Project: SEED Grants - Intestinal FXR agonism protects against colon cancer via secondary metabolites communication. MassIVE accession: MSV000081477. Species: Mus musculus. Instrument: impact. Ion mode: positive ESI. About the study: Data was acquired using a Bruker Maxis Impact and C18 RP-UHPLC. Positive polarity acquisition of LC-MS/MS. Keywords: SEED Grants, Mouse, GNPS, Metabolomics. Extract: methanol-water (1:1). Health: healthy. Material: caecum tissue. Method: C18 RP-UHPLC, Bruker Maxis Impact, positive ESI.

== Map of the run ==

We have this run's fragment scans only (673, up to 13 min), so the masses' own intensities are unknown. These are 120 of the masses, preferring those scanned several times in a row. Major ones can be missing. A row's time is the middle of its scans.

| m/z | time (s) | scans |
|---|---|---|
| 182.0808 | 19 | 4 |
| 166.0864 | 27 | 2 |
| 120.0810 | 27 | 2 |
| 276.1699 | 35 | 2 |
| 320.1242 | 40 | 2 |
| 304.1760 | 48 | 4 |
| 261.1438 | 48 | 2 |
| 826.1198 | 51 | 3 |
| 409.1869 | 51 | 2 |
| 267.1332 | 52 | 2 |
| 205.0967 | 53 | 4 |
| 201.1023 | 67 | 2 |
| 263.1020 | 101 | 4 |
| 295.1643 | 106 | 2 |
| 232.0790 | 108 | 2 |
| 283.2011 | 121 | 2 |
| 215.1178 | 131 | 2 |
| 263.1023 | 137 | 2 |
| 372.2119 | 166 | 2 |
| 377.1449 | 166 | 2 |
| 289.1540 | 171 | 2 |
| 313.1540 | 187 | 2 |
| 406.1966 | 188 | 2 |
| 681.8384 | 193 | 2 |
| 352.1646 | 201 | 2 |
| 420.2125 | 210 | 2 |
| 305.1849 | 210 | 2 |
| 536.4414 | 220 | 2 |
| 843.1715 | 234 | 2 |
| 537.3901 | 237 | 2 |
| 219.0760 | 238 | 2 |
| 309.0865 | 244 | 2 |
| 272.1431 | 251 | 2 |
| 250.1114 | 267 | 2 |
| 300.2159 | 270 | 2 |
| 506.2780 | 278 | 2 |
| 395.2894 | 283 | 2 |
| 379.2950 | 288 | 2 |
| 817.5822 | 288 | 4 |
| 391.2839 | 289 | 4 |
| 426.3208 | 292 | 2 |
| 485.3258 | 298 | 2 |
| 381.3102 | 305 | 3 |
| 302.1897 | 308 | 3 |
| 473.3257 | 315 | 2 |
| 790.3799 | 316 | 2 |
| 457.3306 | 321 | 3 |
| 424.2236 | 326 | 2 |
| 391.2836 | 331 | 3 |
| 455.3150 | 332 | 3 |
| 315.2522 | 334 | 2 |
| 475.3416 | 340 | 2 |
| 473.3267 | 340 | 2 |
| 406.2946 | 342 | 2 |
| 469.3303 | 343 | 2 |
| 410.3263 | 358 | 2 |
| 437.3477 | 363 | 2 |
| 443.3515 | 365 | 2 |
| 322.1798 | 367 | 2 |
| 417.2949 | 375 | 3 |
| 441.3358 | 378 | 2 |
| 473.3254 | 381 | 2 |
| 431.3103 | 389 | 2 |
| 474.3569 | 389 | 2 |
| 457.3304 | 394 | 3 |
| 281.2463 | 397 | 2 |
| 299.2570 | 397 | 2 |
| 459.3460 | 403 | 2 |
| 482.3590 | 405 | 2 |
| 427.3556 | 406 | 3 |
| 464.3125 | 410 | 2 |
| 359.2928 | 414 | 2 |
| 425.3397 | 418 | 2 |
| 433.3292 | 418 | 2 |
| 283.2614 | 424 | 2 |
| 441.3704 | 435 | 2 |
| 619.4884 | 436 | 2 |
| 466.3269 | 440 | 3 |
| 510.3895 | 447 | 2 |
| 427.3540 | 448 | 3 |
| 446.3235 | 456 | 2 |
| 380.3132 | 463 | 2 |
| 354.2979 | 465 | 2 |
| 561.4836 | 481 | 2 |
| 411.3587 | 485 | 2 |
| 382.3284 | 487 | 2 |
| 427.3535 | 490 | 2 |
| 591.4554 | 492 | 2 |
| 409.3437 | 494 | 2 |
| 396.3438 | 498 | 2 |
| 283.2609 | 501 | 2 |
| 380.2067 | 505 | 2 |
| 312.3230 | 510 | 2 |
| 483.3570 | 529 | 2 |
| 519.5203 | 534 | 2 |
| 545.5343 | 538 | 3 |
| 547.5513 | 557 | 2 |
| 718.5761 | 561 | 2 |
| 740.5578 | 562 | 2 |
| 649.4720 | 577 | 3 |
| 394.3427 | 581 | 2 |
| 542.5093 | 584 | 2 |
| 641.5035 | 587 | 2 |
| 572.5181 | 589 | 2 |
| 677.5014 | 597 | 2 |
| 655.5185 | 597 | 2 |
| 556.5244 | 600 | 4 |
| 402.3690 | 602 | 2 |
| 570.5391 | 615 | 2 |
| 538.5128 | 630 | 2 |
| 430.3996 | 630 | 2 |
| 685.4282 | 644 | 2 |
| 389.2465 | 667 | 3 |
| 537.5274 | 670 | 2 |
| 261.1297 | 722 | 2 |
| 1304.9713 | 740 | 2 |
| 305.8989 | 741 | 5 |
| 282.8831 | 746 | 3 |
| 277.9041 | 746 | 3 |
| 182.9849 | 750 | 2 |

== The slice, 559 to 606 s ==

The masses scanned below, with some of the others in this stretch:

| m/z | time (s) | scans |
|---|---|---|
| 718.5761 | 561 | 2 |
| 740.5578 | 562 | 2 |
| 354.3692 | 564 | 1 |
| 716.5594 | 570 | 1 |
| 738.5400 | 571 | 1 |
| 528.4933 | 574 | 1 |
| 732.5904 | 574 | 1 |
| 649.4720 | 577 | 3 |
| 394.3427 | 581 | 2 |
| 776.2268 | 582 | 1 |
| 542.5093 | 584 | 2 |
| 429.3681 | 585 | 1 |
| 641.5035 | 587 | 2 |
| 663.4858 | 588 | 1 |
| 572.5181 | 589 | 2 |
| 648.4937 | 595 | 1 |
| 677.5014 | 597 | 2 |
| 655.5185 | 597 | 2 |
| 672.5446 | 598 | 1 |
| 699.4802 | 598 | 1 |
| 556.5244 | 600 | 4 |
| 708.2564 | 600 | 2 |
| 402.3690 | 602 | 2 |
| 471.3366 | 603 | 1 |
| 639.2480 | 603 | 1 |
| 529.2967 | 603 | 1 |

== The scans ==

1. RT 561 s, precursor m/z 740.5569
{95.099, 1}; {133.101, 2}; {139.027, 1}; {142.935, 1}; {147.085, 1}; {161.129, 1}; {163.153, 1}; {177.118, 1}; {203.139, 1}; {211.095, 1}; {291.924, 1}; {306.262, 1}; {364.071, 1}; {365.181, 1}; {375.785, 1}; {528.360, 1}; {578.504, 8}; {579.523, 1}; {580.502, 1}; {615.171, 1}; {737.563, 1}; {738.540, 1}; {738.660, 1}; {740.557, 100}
Probably PC O-34:4, C42H78NO7P, as [M+H]+. A better scan would help confirm this. Estimated probability 0.70.
Annotated peaks:
- m/z 133.101 C10H13+
- m/z 211.095 C11H15O4+
- m/z 306.262 C16H36NO4+
- m/z 740.557 precursor

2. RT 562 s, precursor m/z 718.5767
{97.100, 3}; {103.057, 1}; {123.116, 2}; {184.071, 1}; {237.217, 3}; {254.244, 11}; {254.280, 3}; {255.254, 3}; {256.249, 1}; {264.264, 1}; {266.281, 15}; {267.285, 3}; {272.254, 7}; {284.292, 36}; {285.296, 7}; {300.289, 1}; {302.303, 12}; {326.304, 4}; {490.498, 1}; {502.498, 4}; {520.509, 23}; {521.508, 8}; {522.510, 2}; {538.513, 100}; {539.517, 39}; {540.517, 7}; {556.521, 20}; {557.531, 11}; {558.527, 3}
C40H80NO9+; most likely C40H79NO9 as [M+H]+. No structure assigned. A better scan would help confirm this. Estimated probability 0.89.
Annotated peaks:
- m/z 284.292 C18H38NO+
- m/z 302.303 C18H40NO2+
- m/z 326.304 C20H40NO2+
- m/z 520.509 C34H66NO2+
- m/z 521.508 C38H65+
- m/z 557.531 C38H69O2+

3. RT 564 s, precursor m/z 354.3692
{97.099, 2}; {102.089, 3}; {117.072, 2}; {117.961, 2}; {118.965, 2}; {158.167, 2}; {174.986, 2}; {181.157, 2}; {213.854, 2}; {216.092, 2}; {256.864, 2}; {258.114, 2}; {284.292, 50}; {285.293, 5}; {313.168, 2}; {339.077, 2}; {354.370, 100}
C23H48NO+; most likely C23H47NO as [M+H]+. No structure assigned. Estimated probability 0.93. Likely class: Fatty Acyls. A better scan would help confirm this.
Annotated peaks:
- m/z 284.292 C18H38NO+
- m/z 354.370 precursor
Chance of each structure for C23H47NO [M+H]+:
- amylamine-C18:0, CCCCCCCCCCCCCCCCCC(=O)NCCCCC (27%)
- N-(3-methylbutyl)octadecanamide, CCCCCCCCCCCCCCCCCC(=O)NCCC(C)C (12%)
- CCCCCNC(=O)CCCCCCCCCCCCCCC(C)C (in silico) (4%)
- CCCCCCCCCCCCCCCCCC(=O)NCC(C)CC (in silico) (4%)
- not listed (53%)

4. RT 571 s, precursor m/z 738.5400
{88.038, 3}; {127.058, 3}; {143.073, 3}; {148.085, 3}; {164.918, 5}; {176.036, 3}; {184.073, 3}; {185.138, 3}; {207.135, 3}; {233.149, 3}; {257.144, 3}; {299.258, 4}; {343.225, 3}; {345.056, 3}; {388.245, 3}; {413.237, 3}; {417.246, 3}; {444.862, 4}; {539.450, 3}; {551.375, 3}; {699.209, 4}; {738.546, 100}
[M+H]+ of PC O-34:5, C42H76NO7P (rule-based lipid annotation). Sum composition; the individual chains are not resolved.
Annotated peaks:
- m/z 88.038 C3H6NO2+
- m/z 184.073 C5H15NO4P+
- m/z 299.258 C18H35O3+
- m/z 738.546 precursor

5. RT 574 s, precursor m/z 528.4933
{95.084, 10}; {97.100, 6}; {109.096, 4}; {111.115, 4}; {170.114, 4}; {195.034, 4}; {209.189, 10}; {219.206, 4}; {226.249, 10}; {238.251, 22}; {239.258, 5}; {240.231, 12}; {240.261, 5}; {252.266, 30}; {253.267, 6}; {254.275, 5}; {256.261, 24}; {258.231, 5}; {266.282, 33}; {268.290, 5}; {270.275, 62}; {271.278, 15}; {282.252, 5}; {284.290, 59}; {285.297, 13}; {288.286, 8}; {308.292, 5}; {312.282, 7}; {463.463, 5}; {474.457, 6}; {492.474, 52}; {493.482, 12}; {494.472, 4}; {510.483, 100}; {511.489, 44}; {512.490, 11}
C32H66NO4+; most likely C32H65NO4 as [M+H]+. No structure assigned. Estimated probability 0.95. Likely class: Sphingolipids.
Annotated peaks:
- m/z 97.100 C7H13+
- m/z 209.189 C14H25O+
- m/z 238.251 C16H32N+
- m/z 240.231 C15H30NO+
- m/z 252.266 C17H34N+
- m/z 256.261 C16H34NO+
- m/z 266.282 C18H36N+
- m/z 492.474 C32H62NO2+
- m/z 510.483 C32H64NO3+

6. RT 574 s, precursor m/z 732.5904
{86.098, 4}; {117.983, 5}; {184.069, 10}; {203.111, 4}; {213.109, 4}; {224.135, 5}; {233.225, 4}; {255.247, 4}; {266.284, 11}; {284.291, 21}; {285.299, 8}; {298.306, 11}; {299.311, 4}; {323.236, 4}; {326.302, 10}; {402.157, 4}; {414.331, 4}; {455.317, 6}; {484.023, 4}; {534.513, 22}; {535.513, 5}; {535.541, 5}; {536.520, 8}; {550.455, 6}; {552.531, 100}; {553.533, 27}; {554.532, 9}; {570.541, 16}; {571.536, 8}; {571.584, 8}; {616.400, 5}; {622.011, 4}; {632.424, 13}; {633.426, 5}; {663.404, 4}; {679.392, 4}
Tentative composition C41H82NO9+. A better scan would help confirm this. Estimated probability 0.74.
Annotated peaks:
- m/z 233.225 C17H29+
- m/z 266.284 C18H36N+
- m/z 326.302 C20H40NO2+
- m/z 455.317 C22H47O9+
- m/z 535.541 C36H71O2+
- m/z 536.520 C38H66N+
- m/z 552.531 C35H70NO3+
- m/z 554.532 C38H68NO+
- m/z 570.541 C35H72NO4+
- m/z 571.584 C40H75O+

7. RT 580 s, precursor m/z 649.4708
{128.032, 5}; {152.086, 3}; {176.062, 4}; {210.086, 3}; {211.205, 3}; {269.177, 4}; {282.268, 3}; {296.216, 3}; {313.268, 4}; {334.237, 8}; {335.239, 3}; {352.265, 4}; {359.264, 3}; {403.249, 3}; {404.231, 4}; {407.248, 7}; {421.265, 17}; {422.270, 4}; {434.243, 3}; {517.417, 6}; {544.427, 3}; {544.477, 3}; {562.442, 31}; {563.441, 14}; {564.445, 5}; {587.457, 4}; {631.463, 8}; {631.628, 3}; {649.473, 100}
C35H66N2NaO7+; most likely C35H66N2O7 as [M+Na]+. No structure assigned. Estimated probability 0.93. Likely class: Carboxylic acids and derivatives.
Annotated peaks:
- m/z 128.032 C3H7NNaO3+
- m/z 211.205 C14H27O+
- m/z 352.265 C24H34NO+
- m/z 359.264 C20H36N2NaO2+
- m/z 407.248 C20H36N2NaO5+
- m/z 421.265 C21H38N2NaO5+
- m/z 631.463 C35H64N2NaO6+
- m/z 649.473 precursor
Chance of each structure for C35H66N2O7 [M+Na]+:
- NAGlySer 14:0/16:0, CCCCCCCCCCCCCC(=O)OC(CCCCCCCC)CCCCCCC(=O)NCC(=O)NC(CO)C(=O)O (15%)
- CC(C)CCCCCCCCCCC(=O)OC(CCCCCCCCCCC(C)C)CC(=O)NCC(=O)NC(CO)C(=O)O (in silico) (7%)
- CCCCCCCCCCCCCC(=O)OC(CCCCCCCCCCCCC)CC(=O)NCC(=O)NC(CO)C(=O)O (in silico) (5%)
- not listed (73%)

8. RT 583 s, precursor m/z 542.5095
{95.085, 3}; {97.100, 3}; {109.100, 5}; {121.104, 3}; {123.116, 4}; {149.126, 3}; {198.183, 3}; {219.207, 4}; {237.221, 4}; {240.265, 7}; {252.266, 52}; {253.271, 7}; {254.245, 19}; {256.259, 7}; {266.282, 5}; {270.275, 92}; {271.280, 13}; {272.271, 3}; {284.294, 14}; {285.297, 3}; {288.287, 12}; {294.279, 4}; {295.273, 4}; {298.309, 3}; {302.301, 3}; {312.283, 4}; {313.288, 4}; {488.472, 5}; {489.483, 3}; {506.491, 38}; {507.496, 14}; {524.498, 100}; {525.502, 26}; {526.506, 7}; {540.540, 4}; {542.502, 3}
Ion formula C33H68NO4+; adduct and structure open. A better scan would help confirm this. Some main peaks are unassigned, so the spectrum may be mixed.

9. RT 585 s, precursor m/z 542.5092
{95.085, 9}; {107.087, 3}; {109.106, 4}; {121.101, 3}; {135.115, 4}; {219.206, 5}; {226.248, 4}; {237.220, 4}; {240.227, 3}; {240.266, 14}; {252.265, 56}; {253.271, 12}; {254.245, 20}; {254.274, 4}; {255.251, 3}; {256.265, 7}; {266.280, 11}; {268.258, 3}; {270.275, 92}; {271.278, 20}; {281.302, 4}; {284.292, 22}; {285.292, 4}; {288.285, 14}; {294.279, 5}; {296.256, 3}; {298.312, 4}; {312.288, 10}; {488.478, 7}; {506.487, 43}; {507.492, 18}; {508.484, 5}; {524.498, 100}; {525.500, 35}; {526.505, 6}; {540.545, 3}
Ion formula C33H68NO4+; adduct and structure open. A better scan would help confirm this. Some main peaks are unassigned, so the spectrum may be mixed.

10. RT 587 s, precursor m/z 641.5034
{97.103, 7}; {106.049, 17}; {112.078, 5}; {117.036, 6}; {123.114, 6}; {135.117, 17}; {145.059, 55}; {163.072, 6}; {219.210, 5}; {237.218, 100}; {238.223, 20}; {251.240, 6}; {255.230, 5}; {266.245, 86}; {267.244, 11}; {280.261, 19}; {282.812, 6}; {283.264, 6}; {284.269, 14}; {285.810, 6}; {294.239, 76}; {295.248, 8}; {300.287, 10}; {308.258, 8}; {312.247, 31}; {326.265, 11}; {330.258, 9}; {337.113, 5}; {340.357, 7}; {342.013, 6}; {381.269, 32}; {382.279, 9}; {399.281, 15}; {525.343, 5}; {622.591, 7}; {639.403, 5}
Tentative composition C36H69N2O7+. A better scan would help confirm this. Some main peaks are unassigned, so the spectrum may be mixed.

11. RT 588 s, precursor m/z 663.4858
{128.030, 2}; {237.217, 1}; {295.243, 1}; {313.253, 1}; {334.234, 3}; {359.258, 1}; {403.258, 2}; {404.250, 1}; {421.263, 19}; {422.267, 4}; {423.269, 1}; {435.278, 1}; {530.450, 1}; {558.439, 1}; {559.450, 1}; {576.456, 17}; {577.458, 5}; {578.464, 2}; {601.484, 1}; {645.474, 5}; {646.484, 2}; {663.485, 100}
[M+Na]+ of C36H68N2O7; a weak lead is Topostin D (D640), CCCCCCCCCCCCCC(CC(=O)NCC(=O)NC(CO)C(=O)O)OC(=O)CCCCCCCCCCCC(C)C or something close to it. Estimated probability 0.52. Likely class: Carboxylic acids and derivatives.
Annotated peaks:
- m/z 334.234 C18H33NNaO3+
- m/z 403.258 C21H36N2NaO4+
- m/z 421.263 C21H38N2NaO5+
- m/z 435.278 C22H40N2NaO5+
- m/z 530.450 C32H61NNaO3+
- m/z 663.485 precursor

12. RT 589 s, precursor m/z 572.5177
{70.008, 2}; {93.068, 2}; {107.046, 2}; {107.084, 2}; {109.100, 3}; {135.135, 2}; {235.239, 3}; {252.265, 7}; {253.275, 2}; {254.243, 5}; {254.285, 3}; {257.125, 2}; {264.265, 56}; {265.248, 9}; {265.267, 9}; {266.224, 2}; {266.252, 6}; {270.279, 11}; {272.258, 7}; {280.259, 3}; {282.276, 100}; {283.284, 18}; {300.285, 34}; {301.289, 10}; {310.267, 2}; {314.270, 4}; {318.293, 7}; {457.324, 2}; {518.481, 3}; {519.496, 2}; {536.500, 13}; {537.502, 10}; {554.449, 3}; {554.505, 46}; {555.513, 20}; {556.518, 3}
Precursor loses H2O to 554.505, 2 H2O to 536.500. No formula scored well. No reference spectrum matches.

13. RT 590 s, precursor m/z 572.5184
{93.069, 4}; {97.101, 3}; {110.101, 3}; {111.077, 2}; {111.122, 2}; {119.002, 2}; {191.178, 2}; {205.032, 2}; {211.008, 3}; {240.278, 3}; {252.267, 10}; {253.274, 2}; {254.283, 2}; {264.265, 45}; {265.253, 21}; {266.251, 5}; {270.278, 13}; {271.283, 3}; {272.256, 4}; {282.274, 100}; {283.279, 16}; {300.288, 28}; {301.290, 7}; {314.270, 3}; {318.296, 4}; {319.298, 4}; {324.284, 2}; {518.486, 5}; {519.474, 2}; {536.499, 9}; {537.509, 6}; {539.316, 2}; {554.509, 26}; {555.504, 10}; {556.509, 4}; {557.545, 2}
Ion formula C34H70NO5+; adduct and structure open. Some main peaks are unassigned, so the spectrum may be mixed.

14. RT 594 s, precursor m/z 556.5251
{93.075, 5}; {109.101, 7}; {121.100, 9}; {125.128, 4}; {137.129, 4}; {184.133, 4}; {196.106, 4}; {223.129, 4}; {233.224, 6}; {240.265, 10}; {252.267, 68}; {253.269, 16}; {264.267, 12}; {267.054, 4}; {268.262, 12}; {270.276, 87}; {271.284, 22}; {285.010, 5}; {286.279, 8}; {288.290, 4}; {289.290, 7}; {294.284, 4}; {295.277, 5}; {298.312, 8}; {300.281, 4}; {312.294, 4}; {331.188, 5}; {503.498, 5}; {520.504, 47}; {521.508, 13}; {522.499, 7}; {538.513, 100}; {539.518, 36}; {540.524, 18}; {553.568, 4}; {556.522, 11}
Ion formula C34H70NO4+; adduct and structure open. Estimated probability 1.00. Likely class: Sphingolipids.
Annotated peaks:
- m/z 109.101 C8H13+
- m/z 121.100 C9H13+
- m/z 184.133 C10H18NO2+
- m/z 252.267 C17H34N+
- m/z 264.267 C18H34N+
- m/z 268.262 C17H34NO+
- m/z 270.276 C17H36NO+
- m/z 289.290 C21H37+
- m/z 298.312 C19H40NO+
- m/z 520.504 C34H66NO2+

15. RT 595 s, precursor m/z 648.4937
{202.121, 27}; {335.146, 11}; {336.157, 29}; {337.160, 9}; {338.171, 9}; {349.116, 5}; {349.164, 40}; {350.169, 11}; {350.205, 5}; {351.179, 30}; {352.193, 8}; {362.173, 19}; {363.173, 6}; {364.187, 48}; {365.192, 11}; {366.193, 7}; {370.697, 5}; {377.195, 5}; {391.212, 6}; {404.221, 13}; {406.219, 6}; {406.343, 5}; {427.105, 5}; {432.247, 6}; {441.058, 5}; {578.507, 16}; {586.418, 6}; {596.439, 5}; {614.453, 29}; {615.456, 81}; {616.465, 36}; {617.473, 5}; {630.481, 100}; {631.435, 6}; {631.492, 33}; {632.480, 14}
Precursor loses H2O to 630.481, CH4O to 616.465. Ranked ion formulas (unconfirmed): C37H66N3O6+ 0.53. Top candidate: [M+H]+ of C37H65N3O6. If C37H66N3O6+: fragment formulas: 630.481 C37H64N3O5+, 616.465 C36H62N3O5+, 614.453 C36H60N3O5+, 596.439 C36H58N3O4+, 586.418 C34H56N3O5+, 406.343 C24H44N3O2+, 406.219 C22H32NO6+, 391.212 C22H31O6+, 377.195 C21H29O6+, 364.187 C18H26N3O5+, 351.179 C19H27O6+, 350.205 C18H28N3O4+, 349.164 C19H25O6+, 338.171 C16H24N3O5+, 335.146 C18H23O6+, 202.121 C13H16NO+. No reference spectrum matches.

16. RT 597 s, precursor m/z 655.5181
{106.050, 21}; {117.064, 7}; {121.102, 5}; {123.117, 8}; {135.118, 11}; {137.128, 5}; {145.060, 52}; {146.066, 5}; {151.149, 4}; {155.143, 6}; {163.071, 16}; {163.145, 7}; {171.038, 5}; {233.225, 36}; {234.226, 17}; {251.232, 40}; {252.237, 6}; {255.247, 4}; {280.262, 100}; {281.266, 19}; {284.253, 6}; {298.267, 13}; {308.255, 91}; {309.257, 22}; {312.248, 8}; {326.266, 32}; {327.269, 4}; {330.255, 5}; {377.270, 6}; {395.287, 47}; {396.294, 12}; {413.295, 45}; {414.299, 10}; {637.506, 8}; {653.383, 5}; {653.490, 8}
C37H71N2O7+; most likely C37H70N2O7 as [M+H]+. No structure assigned. Estimated probability 0.99.
Annotated peaks:
- m/z 106.050 C3H8NO3+
- m/z 117.064 C4H9N2O2+
- m/z 121.102 C9H13+
- m/z 123.117 C9H15+
- m/z 145.060 C5H9N2O3+
- m/z 151.149 C11H19+
- m/z 155.143 C10H19O+
- m/z 163.071 C5H11N2O4+
- m/z 171.038 C6H7N2O4+
- m/z 233.225 C17H29+
- m/z 280.262 C18H34NO+
- m/z 308.255 C19H34NO2+
- m/z 326.266 C19H36NO3+
- m/z 396.294 C19H42NO7+
Chance of each structure for C37H70N2O7 [M+H]+:
- CC(C)CCCCCCCCCCCC(=O)OC(CCCCCCCCCCCC(C)C)CC(=O)NCC(=O)NC(CO)C(=O)O (49%)
- NAGlySer 15:0/17:0, CCCCCCCCCCCCCCC(=O)OC(CCCCCCCC)CCCCCCCC(=O)NCC(=O)NC(CO)C(=O)O (5%)
- not listed (46%)

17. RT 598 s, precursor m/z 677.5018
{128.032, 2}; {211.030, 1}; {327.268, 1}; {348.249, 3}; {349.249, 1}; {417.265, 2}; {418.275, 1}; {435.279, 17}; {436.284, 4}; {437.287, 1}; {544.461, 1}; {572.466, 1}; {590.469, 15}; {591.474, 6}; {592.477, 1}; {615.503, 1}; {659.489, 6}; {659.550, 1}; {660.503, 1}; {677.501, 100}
Elutes with scan 16, and the two masses fit one molecule, C37H70N2O7, as [M+H]+ there and [M+Na]+ here. The ion is then C37H70N2NaO7+.
Annotated peaks:
- m/z 128.032 C3H7NNaO3+
- m/z 348.249 C19H35NNaO3+
- m/z 418.275 C19H41NNaO7+
- m/z 435.279 C22H40N2NaO5+
- m/z 615.503 C36H68N2NaO4+
- m/z 677.501 precursor
Chance of each structure for C37H70N2O7 [M+Na]+:
- CC(C)CCCCCCCCCCCC(=O)OC(CCCCCCCCCCCC(C)C)CC(=O)NCC(=O)NC(CO)C(=O)O (48%)
- NAGlySer 15:0/17:0, CCCCCCCCCCCCCCC(=O)OC(CCCCCCCC)CCCCCCCC(=O)NCC(=O)NC(CO)C(=O)O (7%)
- CCCC(C)CCCCCCCCCC(CC(=O)NCC(=O)NC(CO)C(=O)O)OC(=O)CCCCCCCCCCCC(C)C (5%)
- not listed (40%)

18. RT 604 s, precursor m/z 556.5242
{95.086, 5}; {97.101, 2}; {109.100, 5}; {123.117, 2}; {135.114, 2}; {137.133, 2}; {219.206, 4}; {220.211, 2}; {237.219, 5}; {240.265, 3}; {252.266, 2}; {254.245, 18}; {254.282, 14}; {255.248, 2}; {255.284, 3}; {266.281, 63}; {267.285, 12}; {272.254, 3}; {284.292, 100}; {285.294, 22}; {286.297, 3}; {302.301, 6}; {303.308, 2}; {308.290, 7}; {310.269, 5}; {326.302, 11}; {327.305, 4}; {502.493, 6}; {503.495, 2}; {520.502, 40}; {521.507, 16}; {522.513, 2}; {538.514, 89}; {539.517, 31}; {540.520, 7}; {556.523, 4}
Ion formula C34H70NO4+; adduct and structure open. A better scan would help confirm this. Some main peaks are unassigned, so the spectrum may be mixed.

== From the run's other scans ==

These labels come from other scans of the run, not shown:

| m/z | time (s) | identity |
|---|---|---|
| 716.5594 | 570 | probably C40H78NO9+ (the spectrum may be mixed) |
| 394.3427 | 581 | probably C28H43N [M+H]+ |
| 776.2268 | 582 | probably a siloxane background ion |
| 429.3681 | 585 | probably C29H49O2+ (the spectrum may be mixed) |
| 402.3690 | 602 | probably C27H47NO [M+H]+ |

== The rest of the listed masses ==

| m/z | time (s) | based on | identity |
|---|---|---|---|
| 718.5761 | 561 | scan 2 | probably C40H79NO9 [M+H]+ |
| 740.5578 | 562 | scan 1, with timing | likely PC O-34:4, C42H78NO7P [M+H]+, though it may just be [M+Na]+ of the molecule that gives 718.5761 (C40H79NO9) |
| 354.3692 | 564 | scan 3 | probably C23H47NO [M+H]+ |
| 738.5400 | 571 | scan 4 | PC O-34:5, C42H76NO7P [M+H]+ |
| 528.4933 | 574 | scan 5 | probably C32H65NO4 [M+H]+ |
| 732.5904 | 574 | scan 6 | tentatively C41H82NO9+ |
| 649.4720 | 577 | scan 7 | probably C35H66N2O7 [M+Na]+ |
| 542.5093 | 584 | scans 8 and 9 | probably C33H68NO4+ (the spectrum may be mixed) |
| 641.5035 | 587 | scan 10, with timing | probably [M+H]+ of the molecule that gives 663.4858 (tentatively Topostin D (D640) or an isomer) |
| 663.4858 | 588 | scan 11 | tentatively Topostin D (D640) or an isomer, C36H68N2O7 [M+Na]+ |
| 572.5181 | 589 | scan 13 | probably C34H70NO5+ (the spectrum may be mixed) |
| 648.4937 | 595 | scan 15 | not assigned |
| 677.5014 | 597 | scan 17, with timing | probably [M+Na]+ of the molecule that gives 655.5185 (C37H70N2O7) |
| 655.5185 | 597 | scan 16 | probably C37H70N2O7 [M+H]+ |
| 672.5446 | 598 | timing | probably [M+NH4]+ of the molecule that gives 655.5185 (C37H70N2O7) |
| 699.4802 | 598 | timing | probably [M+2Na-H]+ of the molecule that gives 655.5185 (C37H70N2O7) |
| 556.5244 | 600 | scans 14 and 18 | C34H70NO4+ |
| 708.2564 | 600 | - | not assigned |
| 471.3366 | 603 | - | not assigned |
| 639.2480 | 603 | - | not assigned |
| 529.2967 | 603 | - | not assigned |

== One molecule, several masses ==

- At 588 s, 2 masses probably come from one molecule, tentatively Topostin D (D640) or an isomer (C36H68N2O7): 663.4858 [M+Na]+ and 641.5035 [M+H]+.
- At 597 s, 4 masses probably come from one molecule, C37H70N2O7: 655.5185 [M+H]+, 677.5014 [M+Na]+, 672.5446 [M+NH4]+ and 699.4802 [M+2Na-H]+.